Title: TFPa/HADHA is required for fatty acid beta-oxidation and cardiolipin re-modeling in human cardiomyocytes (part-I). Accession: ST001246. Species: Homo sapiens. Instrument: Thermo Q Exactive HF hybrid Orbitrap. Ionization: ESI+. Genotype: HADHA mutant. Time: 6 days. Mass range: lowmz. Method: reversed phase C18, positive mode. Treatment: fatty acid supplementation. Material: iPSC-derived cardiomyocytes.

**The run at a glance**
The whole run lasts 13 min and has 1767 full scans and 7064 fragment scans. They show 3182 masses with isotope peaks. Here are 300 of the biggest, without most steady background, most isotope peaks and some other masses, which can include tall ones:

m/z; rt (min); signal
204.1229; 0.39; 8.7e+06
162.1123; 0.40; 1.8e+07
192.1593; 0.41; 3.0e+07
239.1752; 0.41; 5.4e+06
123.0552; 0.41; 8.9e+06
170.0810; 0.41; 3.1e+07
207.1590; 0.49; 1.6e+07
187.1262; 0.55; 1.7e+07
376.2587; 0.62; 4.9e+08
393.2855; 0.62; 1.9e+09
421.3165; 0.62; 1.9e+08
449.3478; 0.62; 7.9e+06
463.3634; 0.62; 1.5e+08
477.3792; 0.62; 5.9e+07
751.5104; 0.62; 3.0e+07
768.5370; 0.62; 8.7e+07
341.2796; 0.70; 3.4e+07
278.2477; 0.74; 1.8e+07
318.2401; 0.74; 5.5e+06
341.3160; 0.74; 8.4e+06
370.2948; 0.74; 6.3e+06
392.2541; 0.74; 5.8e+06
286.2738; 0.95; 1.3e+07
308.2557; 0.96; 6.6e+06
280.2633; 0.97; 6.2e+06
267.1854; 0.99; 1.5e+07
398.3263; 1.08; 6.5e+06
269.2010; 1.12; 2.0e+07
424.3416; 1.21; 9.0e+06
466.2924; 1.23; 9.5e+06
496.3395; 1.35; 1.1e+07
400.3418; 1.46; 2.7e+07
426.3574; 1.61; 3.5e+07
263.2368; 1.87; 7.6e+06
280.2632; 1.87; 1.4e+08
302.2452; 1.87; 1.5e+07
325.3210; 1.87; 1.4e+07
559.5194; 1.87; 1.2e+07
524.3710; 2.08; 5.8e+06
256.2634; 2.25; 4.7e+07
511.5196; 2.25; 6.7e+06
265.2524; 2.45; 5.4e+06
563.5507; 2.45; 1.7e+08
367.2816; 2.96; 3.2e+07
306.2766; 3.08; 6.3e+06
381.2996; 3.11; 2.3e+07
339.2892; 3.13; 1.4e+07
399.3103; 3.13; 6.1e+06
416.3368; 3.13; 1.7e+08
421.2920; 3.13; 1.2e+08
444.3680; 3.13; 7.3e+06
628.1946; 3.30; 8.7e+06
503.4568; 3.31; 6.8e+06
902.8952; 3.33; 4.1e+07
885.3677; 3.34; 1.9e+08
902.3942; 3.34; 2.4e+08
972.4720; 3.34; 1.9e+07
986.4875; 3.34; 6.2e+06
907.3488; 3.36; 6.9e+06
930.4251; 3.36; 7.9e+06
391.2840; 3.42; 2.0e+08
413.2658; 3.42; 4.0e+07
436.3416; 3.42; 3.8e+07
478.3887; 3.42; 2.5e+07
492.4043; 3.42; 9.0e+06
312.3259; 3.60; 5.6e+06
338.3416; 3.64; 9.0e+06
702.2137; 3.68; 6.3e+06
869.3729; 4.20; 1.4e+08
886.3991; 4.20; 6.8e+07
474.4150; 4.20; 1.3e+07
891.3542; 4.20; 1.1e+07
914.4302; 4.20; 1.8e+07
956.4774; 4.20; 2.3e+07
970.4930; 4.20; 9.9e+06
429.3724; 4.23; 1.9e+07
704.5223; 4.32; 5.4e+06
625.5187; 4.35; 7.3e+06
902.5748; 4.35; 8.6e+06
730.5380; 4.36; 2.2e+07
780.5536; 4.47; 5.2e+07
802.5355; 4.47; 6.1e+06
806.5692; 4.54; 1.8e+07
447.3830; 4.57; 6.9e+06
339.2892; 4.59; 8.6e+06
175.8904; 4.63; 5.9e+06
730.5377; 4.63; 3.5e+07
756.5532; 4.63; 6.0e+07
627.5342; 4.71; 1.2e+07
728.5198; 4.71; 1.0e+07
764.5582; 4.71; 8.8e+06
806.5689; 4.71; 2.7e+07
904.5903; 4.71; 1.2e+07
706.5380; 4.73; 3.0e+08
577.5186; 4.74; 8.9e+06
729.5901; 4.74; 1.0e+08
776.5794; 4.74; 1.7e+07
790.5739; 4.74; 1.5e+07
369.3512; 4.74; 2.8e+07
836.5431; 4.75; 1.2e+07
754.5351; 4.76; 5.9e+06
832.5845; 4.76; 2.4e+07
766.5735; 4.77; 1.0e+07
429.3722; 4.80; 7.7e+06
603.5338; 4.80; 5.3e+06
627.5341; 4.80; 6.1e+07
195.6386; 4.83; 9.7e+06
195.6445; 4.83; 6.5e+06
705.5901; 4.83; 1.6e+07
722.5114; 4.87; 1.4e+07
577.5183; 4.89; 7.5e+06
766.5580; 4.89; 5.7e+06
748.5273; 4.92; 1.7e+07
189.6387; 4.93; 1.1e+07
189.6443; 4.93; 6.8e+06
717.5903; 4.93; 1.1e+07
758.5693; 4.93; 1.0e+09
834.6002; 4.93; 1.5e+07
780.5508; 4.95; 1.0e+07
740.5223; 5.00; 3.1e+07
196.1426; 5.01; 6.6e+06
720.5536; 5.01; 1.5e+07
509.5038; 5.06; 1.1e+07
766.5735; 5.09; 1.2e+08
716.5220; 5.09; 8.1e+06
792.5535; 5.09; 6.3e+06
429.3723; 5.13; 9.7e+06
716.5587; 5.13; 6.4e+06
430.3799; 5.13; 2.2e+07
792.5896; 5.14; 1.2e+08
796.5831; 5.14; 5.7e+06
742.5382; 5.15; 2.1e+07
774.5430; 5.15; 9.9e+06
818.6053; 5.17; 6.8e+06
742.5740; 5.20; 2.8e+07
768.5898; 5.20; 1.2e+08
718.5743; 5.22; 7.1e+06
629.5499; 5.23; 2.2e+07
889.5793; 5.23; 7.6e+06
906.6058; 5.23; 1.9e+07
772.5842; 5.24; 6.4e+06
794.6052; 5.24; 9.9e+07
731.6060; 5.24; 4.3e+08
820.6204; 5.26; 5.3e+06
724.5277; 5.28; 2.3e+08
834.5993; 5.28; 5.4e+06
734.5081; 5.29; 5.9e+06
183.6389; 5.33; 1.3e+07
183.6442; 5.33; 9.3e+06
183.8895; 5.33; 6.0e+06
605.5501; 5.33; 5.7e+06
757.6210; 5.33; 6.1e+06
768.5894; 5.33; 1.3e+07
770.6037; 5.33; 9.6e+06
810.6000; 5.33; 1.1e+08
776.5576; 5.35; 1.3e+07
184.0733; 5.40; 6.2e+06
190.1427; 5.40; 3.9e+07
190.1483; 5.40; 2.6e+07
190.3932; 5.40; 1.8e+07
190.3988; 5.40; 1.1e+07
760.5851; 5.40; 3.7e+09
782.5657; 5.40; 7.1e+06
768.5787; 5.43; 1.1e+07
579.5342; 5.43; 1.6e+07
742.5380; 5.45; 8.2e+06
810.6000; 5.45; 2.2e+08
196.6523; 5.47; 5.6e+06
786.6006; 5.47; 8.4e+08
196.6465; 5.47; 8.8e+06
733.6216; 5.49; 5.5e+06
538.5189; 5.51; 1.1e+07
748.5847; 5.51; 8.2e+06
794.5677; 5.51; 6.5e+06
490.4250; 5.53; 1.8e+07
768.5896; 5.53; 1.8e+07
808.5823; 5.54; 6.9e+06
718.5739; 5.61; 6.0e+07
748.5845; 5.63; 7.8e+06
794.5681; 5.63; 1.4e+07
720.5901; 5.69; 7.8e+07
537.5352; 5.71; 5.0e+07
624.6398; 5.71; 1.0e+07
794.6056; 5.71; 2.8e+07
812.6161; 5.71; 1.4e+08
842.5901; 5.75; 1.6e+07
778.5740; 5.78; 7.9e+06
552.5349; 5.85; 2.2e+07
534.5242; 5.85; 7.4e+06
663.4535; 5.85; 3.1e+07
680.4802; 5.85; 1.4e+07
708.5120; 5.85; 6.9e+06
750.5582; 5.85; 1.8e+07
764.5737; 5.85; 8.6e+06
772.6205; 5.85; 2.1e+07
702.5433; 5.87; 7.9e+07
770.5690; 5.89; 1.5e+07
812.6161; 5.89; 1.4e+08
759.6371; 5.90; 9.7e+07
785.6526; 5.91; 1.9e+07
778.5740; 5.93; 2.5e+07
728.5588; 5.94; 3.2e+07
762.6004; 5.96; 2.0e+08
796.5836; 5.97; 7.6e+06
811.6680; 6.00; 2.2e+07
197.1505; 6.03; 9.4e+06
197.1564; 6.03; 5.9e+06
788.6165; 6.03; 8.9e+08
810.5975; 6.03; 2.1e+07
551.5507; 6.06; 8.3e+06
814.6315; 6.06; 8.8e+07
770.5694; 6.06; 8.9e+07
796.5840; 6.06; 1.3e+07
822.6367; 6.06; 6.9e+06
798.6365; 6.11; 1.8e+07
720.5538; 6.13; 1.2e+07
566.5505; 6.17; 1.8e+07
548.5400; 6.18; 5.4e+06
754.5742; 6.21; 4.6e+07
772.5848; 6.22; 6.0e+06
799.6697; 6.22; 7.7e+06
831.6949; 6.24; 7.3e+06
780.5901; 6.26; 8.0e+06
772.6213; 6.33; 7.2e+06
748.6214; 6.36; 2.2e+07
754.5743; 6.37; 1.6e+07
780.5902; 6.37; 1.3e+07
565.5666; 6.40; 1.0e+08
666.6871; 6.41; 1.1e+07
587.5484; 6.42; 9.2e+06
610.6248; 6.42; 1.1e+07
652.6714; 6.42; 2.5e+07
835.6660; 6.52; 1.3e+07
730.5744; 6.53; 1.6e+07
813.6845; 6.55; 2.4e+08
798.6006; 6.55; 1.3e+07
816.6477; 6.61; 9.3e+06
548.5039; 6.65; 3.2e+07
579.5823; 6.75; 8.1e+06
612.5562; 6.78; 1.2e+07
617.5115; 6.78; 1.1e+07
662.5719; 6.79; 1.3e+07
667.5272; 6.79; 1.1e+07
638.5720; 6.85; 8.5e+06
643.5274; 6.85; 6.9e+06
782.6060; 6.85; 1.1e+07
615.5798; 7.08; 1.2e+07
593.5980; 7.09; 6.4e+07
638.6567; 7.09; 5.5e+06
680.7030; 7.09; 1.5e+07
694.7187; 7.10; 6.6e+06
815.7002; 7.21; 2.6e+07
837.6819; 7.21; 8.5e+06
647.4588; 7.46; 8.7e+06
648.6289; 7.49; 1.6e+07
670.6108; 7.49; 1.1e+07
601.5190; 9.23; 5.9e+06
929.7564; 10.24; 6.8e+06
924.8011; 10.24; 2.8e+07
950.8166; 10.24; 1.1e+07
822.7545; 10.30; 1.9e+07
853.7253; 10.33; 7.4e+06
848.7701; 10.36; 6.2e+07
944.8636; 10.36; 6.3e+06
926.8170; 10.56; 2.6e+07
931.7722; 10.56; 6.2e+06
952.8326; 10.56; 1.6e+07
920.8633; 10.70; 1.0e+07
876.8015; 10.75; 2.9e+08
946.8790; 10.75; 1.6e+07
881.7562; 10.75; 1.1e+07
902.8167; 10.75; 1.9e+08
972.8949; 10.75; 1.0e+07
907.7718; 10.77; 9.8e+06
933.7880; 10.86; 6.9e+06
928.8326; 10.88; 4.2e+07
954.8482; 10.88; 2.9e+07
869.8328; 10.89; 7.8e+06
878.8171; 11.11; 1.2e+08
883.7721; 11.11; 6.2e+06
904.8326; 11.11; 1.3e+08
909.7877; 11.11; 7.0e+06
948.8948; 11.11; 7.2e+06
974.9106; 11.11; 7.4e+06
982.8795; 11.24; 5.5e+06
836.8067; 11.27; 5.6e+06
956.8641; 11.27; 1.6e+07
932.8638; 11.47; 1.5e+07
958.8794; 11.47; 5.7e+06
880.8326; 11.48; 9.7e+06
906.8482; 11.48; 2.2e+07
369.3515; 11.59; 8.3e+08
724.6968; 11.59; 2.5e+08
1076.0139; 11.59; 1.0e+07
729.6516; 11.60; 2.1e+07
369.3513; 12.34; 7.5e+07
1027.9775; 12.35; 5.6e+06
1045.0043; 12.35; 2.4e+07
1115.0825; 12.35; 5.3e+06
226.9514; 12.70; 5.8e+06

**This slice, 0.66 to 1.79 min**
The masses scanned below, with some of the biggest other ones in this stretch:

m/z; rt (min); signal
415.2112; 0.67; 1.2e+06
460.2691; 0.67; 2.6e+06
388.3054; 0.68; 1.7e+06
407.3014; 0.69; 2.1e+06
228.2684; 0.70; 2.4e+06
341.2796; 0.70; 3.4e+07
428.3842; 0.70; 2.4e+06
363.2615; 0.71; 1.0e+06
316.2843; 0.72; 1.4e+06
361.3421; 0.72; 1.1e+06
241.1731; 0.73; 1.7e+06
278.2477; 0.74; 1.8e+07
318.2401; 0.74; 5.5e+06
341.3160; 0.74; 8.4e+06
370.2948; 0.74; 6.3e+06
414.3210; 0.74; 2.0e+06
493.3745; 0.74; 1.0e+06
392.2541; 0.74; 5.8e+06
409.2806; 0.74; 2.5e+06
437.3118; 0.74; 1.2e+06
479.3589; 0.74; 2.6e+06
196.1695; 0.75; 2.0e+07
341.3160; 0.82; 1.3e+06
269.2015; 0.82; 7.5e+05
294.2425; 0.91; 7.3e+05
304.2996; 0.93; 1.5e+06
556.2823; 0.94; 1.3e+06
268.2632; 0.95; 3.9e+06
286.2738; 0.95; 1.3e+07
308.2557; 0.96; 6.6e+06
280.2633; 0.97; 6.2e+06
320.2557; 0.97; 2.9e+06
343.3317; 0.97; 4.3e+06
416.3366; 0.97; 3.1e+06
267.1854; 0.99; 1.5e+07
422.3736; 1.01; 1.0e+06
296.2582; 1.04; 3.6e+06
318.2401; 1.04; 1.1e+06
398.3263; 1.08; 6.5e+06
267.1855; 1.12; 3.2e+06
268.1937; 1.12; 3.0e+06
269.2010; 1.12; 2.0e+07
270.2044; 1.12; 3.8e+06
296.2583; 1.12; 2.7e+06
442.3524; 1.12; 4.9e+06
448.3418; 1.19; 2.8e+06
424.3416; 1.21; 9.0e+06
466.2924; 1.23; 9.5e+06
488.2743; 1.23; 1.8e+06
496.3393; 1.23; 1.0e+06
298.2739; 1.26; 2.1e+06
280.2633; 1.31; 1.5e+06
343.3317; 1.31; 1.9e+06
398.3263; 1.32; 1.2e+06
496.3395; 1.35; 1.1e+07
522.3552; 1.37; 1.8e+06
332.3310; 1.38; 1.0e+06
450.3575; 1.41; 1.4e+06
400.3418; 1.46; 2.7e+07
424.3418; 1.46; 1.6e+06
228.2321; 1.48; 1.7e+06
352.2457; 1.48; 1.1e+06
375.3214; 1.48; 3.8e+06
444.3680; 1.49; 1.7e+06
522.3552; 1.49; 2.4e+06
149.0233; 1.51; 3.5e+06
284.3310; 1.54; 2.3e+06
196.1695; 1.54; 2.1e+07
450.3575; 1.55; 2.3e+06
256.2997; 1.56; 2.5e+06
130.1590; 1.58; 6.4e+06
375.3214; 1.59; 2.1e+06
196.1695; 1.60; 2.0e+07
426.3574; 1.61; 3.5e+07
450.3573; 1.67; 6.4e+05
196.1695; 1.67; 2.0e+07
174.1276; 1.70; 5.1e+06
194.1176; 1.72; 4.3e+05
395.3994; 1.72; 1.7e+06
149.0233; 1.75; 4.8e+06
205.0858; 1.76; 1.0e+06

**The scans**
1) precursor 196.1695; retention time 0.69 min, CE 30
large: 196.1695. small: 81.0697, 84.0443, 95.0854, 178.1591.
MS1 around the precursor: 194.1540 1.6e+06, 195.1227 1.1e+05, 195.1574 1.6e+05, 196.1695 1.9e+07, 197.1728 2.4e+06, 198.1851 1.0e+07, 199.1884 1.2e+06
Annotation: The ion is C12H22NO+. Confidence 0.99.
Fragment ions: 81.0697: C6H9+ (C6H13NO lost); 84.0443: C4H6NO+ (C8H16 lost); 95.0854: C7H11+ (C5H11NO lost); 178.1591: C12H20N+ (H2O lost); 196.1695: C12H22NO+ (precursor)

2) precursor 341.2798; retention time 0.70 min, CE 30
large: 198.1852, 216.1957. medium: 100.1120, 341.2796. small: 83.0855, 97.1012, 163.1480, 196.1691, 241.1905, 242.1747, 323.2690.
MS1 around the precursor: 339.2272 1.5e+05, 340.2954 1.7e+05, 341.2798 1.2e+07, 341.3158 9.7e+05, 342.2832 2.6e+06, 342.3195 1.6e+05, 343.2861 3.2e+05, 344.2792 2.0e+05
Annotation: CUDA (internal standard), C19H36N2O3, [M+H]+, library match (level 2). SMILES O=C(O)CCCCCCCCCCCN=C(O)NC1CCCCC1 The spectrum does not place double bonds or branches.
Fragment ions: 83.0855: C6H11+; 97.1012: C7H13+; 100.1120: C6H14N+; 163.1480: C12H19+ (C7H18N2O3 lost); 196.1691: C12H22NO+ (C7H15NO2 lost); 198.1852: C12H24NO+ (C7H13NO2 lost); 216.1957: C12H26NO2+ (C7H11NO lost); 241.1905: C13H25N2O2+ (C6H12O lost); 242.1747: C13H24NO3+ (C6H13N lost); 323.2690: C19H35N2O2+ (H2O lost); 341.2796: C19H37N2O3+ (precursor)

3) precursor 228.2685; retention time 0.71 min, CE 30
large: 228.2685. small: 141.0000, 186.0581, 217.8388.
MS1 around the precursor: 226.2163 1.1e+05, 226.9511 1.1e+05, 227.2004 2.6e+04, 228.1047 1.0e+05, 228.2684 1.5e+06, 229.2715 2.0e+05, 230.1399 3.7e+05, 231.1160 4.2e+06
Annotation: Tentative composition C15H34N+.

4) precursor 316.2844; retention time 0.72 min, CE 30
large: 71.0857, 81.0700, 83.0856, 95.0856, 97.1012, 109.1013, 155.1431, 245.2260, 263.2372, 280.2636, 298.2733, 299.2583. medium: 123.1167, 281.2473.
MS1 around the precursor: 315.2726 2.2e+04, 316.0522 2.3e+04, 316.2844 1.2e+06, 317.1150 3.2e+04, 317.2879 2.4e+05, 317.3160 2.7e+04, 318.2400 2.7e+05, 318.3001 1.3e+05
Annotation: The ion is C18H38NO3+. Confidence 1.00.
Fragment ions: 71.0857: C5H11+; 81.0700: C6H9+; 83.0856: C6H11+; 95.0856: C7H11+; 97.1012: C7H13+; 109.1013: C8H13+; 123.1167: C9H15+; 155.1431: C10H19O+ (C8H19NO2 lost); 245.2260: C18H29+; 263.2372: C18H31O+ (2 H2O + NH3 lost); 280.2636: C18H34NO+ (2 H2O lost); 281.2473: C18H33O2+ (H2O + NH3 lost); 298.2733: C18H36NO2+ (H2O lost); 299.2583: C18H35O3+ (NH3 lost)

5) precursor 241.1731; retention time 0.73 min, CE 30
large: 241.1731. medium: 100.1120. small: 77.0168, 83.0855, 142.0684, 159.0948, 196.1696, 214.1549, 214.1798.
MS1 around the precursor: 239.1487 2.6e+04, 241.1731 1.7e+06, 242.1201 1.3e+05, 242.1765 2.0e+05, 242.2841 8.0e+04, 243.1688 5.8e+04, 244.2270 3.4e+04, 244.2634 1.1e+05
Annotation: [M+H]+, C13H24N2S, S=C(NC1CCCCC1)NC1CCCCC1, N,N'-Dicyclohexylthiourea [level 2].
Fragment ions: 83.0855: C6H11+ (piece *C1CCCCC1); 100.1120: C6H14N+ (piece *NC1CCCCC1); 142.0684: C7H12NS+ (piece *C(=S)NC1CCCCC1); 159.0948: C7H15N2S+ (piece *NC(=S)NC1CCCCC1); 241.1731: C13H25N2S+ (precursor)

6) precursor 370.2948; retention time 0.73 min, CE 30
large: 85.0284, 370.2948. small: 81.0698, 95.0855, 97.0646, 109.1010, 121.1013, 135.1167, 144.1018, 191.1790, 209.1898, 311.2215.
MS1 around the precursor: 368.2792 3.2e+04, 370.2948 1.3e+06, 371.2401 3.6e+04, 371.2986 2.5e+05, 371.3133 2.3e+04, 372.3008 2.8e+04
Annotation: Lipid: CAR 14:1 (C21H39NO4, [M+H]+).
Fragment ions: 85.0284: C4H5O2+; 311.2215: C18H31O4+ (C3H9N lost); 370.2948: C21H40NO4+ (precursor)

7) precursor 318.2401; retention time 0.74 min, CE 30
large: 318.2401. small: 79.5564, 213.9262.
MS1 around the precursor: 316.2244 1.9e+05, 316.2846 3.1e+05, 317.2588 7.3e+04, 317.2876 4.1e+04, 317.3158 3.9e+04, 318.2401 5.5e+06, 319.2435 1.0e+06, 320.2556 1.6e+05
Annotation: Tentative composition C18H33NNaO2+. This ion alone may not settle the call.

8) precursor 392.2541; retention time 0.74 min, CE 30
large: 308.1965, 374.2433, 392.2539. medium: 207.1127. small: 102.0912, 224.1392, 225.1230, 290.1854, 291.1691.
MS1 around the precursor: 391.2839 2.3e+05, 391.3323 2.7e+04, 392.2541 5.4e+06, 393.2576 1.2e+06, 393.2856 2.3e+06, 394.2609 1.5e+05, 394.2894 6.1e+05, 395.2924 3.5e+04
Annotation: Likely formula C21H33N3O4 ([M+H]+, ion C21H34N3O4+). Confidence 0.99.
Fragment ions: 207.1127: C11H15N2O2+ (C10H19NO2 lost); 224.1392: C11H18N3O2+ (C10H16O2 lost); 308.1965: C16H26N3O3+ (C5H8O lost); 374.2433: C21H32N3O3+ (H2O lost); 392.2539: C21H34N3O4+ (precursor)
Ranked candidates for C21H33N3O4 [M+H]+: CC(C)(C)C(=O)Nc1cc(NC(=O)C(C)(C)C)c(O)c(NC(=O)C(C)(C)C)c1 (in silico), p=4%; CC(C)CC(=O)Nc1cc(NC(=O)CC(C)C)c(O)c(NC(=O)CC(C)C)c1 (in silico), p=4%; CCCCC(=O)Nc1cc(NC(=O)CCCC)c(O)c(NC(=O)CCCC)c1 (in silico), p=3%; other, p=89%

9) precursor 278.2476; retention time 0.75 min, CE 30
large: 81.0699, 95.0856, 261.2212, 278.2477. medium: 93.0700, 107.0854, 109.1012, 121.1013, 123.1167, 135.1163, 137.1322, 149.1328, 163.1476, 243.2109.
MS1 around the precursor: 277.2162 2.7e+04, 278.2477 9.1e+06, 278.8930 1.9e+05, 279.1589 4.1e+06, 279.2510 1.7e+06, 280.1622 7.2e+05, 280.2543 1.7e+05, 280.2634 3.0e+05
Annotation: The ion is C18H32NO+. Confidence 0.96.
Fragment ions: 81.0699: C6H9+ (C12H23NO lost); 93.0700: C7H9+ (C11H23NO lost); 95.0856: C7H11+ (C11H21NO lost); 107.0854: C8H11+ (C10H21NO lost); 109.1012: C8H13+ (C10H19NO lost); 121.1013: C9H13+ (C9H19NO lost); 123.1167: C9H15+ (C9H17NO lost); 135.1163: C10H15+ (C8H17NO lost); 137.1322: C10H17+ (C8H15NO lost); 149.1328: C11H17+ (C7H15NO lost); 163.1476: C12H19+ (C6H13NO lost); 243.2109: C18H27+ (H2O + NH3 lost); 261.2212: C18H29O+ (NH3 lost); 278.2477: C18H32NO+ (precursor)

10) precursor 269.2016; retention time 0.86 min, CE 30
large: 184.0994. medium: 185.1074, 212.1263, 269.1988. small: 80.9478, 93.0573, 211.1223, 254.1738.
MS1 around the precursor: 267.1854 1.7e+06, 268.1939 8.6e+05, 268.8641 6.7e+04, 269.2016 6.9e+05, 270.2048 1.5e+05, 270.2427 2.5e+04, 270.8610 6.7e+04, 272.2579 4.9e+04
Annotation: C18H24N2, seen as [M+H]+; assigned to 6PPD, CC(C)CC(C)Nc1ccc(Nc2ccccc2)cc1. Confidence 0.96.
Fragment ions: 184.0994: C12H12N2+•; 185.1074: C12H13N2+ (C6H12 lost); 211.1223: C14H15N2+ (piece *C(C)Nc1ccc(Nc2ccccc2)cc1); 269.1988: C18H25N2+ (precursor)
Ranked candidates for C18H24N2 [M+H]+: 6PPD, CC(C)CC(C)Nc1ccc(Nc2ccccc2)cc1, p=96%; other, p=4%

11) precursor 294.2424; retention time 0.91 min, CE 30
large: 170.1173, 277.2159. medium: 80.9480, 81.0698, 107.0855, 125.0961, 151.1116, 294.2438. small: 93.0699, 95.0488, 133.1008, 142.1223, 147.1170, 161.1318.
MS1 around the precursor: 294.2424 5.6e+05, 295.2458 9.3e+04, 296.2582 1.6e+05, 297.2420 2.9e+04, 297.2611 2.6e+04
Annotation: The ion is C18H32NO2+. Confidence 0.98.
Fragment ions: 81.0698: C6H9+; 93.0699: C7H9+; 95.0488: C6H7O+ (C12H25NO lost); 107.0855: C8H11+ (C10H21NO2 lost); 125.0961: C8H13O+ (C10H19NO lost); 133.1008: C10H13+ (C8H19NO2 lost); 142.1223: C8H16NO+ (C10H16O lost); 147.1170: C11H15+ (C7H17NO2 lost); 151.1116: C10H15O+ (C8H17NO lost); 161.1318: C12H17+ (C6H15NO2 lost); 170.1173: C9H16NO2+ (C9H16 lost); 277.2159: C18H29O2+ (NH3 lost); 294.2438: C18H32NO2+ (precursor)

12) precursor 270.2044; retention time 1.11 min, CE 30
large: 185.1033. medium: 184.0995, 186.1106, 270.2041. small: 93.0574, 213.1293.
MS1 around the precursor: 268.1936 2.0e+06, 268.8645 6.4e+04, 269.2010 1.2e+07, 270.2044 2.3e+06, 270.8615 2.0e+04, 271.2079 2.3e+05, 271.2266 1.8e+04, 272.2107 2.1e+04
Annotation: The ion is C18H25N2+. The selected precursor is its M+1 isotope peak.

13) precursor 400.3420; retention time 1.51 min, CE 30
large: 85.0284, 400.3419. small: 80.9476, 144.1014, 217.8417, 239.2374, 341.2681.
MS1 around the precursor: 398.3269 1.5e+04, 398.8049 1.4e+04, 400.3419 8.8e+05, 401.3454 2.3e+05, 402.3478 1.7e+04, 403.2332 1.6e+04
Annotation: acylcarnitine; CAR 16:0; C23H45NO4; [M+H]+.
Fragment ions: 85.0284: C4H5O2+; 341.2681: C20H37O4+ (C3H9N lost); 400.3419: C23H46NO4+ (precursor)

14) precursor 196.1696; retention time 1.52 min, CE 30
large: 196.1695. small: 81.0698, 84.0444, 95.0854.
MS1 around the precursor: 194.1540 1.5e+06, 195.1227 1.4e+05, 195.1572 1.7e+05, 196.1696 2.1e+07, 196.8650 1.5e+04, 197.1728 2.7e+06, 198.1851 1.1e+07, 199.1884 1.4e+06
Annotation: The ion is C12H22NO+. Confidence 1.00.
Fragment ions: 81.0698: C6H9+ (C6H13NO lost); 84.0444: C4H6NO+ (C8H16 lost); 95.0854: C7H11+ (C5H11NO lost); 196.1695: C12H22NO+ (precursor)

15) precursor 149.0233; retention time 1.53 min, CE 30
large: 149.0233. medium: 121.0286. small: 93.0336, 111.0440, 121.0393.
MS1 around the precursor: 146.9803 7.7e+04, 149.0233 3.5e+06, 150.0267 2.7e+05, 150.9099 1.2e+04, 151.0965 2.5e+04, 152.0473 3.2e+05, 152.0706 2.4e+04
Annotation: The ion is C8H5O3+. Confidence 1.00.
Fragment ions: 93.0336: C6H5O+ (C2O2 lost); 121.0286: C7H5O2+ (CO lost); 149.0233: C8H5O3+ (precursor)

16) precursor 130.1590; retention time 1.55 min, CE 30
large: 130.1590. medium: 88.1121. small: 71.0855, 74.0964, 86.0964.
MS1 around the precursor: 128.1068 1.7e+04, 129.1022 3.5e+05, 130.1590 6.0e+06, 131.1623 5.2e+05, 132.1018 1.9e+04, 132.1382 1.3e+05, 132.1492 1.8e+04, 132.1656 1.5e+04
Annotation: The ion is C8H20N+. Confidence 1.00. Likely class: Organonitrogen compounds.
Fragment ions: 74.0964: C4H12N+ (C4H8 lost); 88.1121: C5H14N+ (C3H6 lost); 130.1590: C8H20N+ (precursor)

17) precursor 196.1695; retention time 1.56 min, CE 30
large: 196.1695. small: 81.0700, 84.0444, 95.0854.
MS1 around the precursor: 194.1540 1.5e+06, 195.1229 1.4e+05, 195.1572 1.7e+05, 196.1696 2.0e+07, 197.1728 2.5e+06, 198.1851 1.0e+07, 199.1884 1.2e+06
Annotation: The ion is C12H22NO+. Confidence 1.00.
Fragment ions: 81.0700: C6H9+ (C6H13NO lost); 84.0444: C4H6NO+ (C8H16 lost); 95.0854: C7H11+ (C5H11NO lost); 196.1695: C12H22NO+ (precursor)

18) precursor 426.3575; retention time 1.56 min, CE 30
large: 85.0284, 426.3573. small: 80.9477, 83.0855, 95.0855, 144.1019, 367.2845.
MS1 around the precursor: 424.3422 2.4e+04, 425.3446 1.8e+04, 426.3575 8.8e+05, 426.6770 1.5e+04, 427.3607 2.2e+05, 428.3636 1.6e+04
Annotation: CAR 18:1, C25H47NO4, [M+H]+; acylcarnitine by its class-specific fragments.
Fragment ions: 85.0284: C4H5O2+; 426.3573: C25H48NO4+ (precursor)

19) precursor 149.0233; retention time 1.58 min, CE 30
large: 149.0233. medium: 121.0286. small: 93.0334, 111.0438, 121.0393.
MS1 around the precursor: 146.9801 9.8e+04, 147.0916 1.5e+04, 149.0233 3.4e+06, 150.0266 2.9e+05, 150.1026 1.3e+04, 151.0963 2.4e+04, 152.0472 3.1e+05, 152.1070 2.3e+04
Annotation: The ion is C8H5O3+. Confidence 1.00.
Fragment ions: 93.0334: C6H5O+ (C2O2 lost); 121.0286: C7H5O2+ (CO lost); 149.0233: C8H5O3+ (precursor)

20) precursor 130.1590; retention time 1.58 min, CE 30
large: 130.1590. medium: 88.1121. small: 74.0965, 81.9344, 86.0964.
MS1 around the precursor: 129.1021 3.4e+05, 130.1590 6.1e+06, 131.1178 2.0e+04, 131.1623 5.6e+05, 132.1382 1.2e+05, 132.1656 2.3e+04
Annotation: The ion is C8H20N+. Confidence 1.00. Likely class: Organonitrogen compounds.
Fragment ions: 74.0965: C4H12N+ (C4H8 lost); 88.1121: C5H14N+ (C3H6 lost); 130.1590: C8H20N+ (precursor)

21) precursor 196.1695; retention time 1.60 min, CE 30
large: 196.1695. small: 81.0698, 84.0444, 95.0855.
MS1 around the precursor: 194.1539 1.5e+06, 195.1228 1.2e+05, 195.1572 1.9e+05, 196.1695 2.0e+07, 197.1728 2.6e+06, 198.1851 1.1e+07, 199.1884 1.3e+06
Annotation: The ion is C12H22NO+. Confidence 1.00.
Fragment ions: 81.0698: C6H9+ (C6H13NO lost); 84.0444: C4H6NO+ (C8H16 lost); 95.0855: C7H11+ (C5H11NO lost); 196.1695: C12H22NO+ (precursor)

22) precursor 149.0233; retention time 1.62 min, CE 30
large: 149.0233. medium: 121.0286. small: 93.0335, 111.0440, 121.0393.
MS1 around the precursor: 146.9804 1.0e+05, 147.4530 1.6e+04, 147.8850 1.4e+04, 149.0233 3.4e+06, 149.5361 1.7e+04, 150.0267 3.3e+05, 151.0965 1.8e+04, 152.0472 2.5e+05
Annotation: The ion is C8H5O3+. Confidence 1.00.
Fragment ions: 93.0335: C6H5O+ (C2O2 lost); 121.0286: C7H5O2+ (CO lost); 149.0233: C8H5O3+ (precursor)

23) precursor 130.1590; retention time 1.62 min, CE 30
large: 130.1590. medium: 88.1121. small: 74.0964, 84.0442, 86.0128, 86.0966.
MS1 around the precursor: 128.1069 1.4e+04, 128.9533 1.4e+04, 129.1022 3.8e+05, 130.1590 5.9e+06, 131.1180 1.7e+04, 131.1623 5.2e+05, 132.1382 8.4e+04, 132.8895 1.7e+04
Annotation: The ion is C8H20N+. Confidence 1.00. Likely class: Organonitrogen compounds.
Fragment ions: 74.0964: C4H12N+ (C4H8 lost); 88.1121: C5H14N+ (C3H6 lost); 130.1590: C8H20N+ (precursor)

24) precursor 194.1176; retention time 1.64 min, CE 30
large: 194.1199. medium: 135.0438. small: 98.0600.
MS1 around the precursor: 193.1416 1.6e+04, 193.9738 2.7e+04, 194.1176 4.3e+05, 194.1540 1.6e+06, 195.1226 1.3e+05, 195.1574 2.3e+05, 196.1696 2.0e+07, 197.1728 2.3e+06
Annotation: The ion is C11H16NO2+. Confidence 0.99.
Fragment ions: 98.0600: C5H8NO+ (C6H8O lost); 135.0438: C8H7O2+ (C3H9N lost)

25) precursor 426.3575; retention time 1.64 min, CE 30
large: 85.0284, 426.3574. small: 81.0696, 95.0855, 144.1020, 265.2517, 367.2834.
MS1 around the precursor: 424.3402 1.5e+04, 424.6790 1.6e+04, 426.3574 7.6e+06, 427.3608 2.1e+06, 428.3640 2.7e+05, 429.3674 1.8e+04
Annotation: The ion is C25H48NO4+. Confidence 1.00. Likely class: Fatty Acyls.
Fragment ions: 85.0284: C4H5O2+; 367.2834: C22H39O4+ (C3H9N lost); 426.3574: C25H48NO4+ (precursor)

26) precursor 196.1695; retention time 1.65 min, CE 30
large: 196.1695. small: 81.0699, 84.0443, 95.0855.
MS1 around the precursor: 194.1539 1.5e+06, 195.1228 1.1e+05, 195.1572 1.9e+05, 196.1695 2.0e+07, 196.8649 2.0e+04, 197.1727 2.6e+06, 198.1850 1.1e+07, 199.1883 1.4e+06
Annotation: The ion is C12H22NO+. Confidence 1.00.
Fragment ions: 81.0699: C6H9+ (C6H13NO lost); 84.0443: C4H6NO+ (C8H16 lost); 95.0855: C7H11+ (C5H11NO lost); 196.1695: C12H22NO+ (precursor)

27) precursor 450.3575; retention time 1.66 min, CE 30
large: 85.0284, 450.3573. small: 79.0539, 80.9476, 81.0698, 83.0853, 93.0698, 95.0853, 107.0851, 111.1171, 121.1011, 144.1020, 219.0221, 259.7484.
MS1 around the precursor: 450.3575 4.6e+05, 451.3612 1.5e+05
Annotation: The ion is C27H48NO4+. Confidence 1.00.
Fragment ions: 83.0853: C6H11+; 85.0284: C4H5O2+; 95.0853: C7H11+; 121.1011: C9H13+; 144.1020: C7H14NO2+; 450.3573: C27H48NO4+ (precursor)

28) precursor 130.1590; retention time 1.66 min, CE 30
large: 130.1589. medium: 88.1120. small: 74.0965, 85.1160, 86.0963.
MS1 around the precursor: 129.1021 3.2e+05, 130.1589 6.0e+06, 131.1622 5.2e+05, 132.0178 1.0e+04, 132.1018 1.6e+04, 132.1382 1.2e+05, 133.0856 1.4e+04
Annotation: The ion is C8H20N+. Confidence 1.00.
Fragment ions: 74.0965: C4H12N+ (C4H8 lost); 88.1120: C5H14N+ (C3H6 lost); 130.1589: C8H20N+ (precursor)

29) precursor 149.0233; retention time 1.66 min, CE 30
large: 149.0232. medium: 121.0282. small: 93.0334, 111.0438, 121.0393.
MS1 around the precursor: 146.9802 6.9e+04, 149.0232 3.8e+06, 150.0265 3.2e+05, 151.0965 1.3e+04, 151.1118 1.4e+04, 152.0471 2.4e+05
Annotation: The ion is C8H5O3+. Confidence 1.00.
Fragment ions: 93.0334: C6H5O+ (C2O2 lost); 121.0282: C7H5O2+ (CO lost); 149.0232: C8H5O3+ (precursor)

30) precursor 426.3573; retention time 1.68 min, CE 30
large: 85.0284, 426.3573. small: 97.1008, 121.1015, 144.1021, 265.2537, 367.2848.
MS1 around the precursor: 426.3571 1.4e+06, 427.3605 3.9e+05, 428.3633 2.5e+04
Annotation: acylcarnitine; CAR 18:1; C25H47NO4; [M+H]+.
Fragment ions: 85.0284: C4H5O2+; 144.1021: C7H14NO2+; 367.2848: C22H39O4+ (C3H9N lost); 426.3573: C25H48NO4+ (precursor)

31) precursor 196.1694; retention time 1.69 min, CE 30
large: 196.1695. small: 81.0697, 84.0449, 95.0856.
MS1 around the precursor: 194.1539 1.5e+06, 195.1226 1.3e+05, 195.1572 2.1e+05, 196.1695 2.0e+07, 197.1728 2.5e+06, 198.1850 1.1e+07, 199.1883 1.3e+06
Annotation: The ion is C12H22NO+. Confidence 1.00.
Fragment ions: 81.0697: C6H9+ (C6H13NO lost); 84.0449: C4H6NO+ (C8H16 lost); 95.0856: C7H11+ (C5H11NO lost); 196.1695: C12H22NO+ (precursor)

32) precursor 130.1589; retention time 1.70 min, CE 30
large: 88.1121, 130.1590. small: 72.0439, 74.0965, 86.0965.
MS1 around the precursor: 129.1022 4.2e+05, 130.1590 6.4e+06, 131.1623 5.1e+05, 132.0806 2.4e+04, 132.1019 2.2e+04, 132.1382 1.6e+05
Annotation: The ion is C8H20N+. Confidence 1.00.
Fragment ions: 74.0965: C4H12N+ (C4H8 lost); 88.1121: C5H14N+ (C3H6 lost); 130.1590: C8H20N+ (precursor)

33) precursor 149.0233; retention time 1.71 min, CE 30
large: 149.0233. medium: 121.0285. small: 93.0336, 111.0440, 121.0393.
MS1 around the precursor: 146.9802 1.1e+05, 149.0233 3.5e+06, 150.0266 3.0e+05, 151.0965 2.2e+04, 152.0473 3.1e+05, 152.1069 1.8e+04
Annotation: The ion is C8H5O3+. Confidence 1.00.
Fragment ions: 93.0336: C6H5O+ (C2O2 lost); 121.0285: C7H5O2+ (CO lost); 149.0233: C8H5O3+ (precursor)

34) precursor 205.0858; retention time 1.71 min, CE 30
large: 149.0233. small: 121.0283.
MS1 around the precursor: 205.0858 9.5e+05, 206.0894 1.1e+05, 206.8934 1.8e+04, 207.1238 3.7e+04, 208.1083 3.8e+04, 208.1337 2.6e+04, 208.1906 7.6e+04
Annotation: The ion is C12H13O3+. Confidence 0.97.
Fragment ions: 149.0233: C8H5O3+ (C4H8 lost)

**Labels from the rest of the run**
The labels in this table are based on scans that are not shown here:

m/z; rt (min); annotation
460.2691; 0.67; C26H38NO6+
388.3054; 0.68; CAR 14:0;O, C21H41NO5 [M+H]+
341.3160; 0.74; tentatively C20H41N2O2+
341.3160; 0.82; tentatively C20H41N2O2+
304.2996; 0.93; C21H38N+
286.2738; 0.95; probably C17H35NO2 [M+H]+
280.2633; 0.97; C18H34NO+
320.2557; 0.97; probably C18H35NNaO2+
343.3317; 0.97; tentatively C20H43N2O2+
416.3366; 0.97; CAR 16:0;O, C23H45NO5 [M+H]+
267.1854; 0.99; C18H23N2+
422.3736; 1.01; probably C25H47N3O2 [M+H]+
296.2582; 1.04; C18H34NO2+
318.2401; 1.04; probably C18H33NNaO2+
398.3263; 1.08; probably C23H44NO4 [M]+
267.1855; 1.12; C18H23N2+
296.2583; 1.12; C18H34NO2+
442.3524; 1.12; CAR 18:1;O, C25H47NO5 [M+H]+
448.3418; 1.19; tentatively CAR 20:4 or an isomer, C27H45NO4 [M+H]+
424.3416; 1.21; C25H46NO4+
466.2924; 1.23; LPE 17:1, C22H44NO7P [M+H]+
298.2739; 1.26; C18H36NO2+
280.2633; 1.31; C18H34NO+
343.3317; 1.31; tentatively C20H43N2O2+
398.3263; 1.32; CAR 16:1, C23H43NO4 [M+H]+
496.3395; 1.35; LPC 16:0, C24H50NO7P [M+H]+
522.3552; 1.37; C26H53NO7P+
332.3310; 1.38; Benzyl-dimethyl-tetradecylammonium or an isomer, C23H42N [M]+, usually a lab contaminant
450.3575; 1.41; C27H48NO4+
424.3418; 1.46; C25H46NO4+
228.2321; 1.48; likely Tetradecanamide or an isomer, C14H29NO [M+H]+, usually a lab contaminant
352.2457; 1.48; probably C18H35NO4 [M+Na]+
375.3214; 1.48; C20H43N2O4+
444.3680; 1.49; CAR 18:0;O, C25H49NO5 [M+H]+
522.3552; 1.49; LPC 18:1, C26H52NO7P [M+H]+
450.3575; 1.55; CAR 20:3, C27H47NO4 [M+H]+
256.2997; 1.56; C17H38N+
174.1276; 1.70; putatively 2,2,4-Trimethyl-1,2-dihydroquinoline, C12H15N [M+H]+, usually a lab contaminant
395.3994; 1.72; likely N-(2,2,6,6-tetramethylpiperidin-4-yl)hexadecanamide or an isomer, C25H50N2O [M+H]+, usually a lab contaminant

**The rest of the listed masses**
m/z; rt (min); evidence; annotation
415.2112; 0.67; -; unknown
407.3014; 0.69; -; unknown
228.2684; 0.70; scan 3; tentatively C15H34N+
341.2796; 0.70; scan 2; putatively CUDA (internal standard) or an isomer, C19H36N2O3 [M+H]+, often an added standard
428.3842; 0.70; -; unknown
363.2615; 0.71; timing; probably [M+Na]+ of the molecule that gives 341.2796 (putatively CUDA (internal standard) or an isomer), often an added standard
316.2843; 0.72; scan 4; C18H38NO3+
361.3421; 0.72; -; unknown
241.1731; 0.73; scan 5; putatively N,N'-Dicyclohexylthiourea, C13H24N2S [M+H]+, usually a lab contaminant
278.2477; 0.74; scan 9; C18H32NO+
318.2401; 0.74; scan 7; tentatively C18H33NNaO2+
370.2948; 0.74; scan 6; CAR 14:1, C21H39NO4 [M+H]+
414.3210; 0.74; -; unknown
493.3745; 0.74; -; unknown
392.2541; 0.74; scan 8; probably C21H33N3O4 [M+H]+
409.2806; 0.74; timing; probably [M+NH4]+ of the molecule that gives 392.2541 (C21H33N3O4)
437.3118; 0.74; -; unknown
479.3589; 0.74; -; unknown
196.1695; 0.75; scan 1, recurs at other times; C12H22NO+ (perhaps background, or a peak's tail)
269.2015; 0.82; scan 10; 6PPD, C18H24N2 [M+H]+, usually a lab contaminant
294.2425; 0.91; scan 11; C18H32NO2+
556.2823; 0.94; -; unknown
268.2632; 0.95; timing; probably [M+H-H2O]+ of the molecule that gives 286.2738 (C17H35NO2)
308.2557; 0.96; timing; probably [M+Na]+ of the molecule that gives 286.2738 (C17H35NO2)
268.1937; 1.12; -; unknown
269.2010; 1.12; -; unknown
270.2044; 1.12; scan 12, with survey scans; probably an isotope peak of 269.2010
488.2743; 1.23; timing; probably [M+Na]+ of the molecule that gives 466.2924 (LPE 17:1)
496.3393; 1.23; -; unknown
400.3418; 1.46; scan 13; CAR 16:0, C23H45NO4 [M+H]+
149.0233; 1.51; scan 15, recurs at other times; C8H5O3+ (perhaps background, or a peak's tail)
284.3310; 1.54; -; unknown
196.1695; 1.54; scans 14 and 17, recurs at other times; C12H22NO+ (perhaps background, or a peak's tail)
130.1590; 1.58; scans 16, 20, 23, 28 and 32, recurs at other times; C8H20N+ (perhaps background, or a peak's tail)
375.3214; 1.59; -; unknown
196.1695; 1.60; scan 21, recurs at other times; C12H22NO+ (perhaps background, or a peak's tail)
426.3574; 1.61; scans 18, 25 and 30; CAR 18:1, C25H47NO4 [M+H]+
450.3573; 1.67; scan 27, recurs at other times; C27H48NO4+ (perhaps background, or a peak's tail)
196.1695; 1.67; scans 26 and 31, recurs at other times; C12H22NO+ (perhaps background, or a peak's tail)
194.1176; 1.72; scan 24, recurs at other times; C11H16NO2+ (perhaps background, or a peak's tail)
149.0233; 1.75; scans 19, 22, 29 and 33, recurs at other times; C8H5O3+ (perhaps background, or a peak's tail)
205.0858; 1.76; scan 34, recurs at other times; C12H13O3+ (perhaps background, or a peak's tail)

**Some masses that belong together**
- At 0.70 min, 2 masses probably come from one molecule, putatively CUDA (internal standard) or an isomer (C19H36N2O3), often an added standard: 341.2796 [M+H]+ and 363.2615 [M+Na]+.
- At 0.74 min, 2 masses probably come from one molecule, C21H33N3O4: 392.2541 [M+H]+ and 409.2806 [M+NH4]+.
- At 0.95 min, 3 masses probably come from one molecule, C17H35NO2: 286.2738 [M+H]+, 308.2557 [M+Na]+ and 268.2632 [M+H-H2O]+.
- At 1.23 min, 2 masses probably come from one molecule, LPE 17:1 (C22H44NO7P): 466.2924 [M+H]+ and 488.2743 [M+Na]+.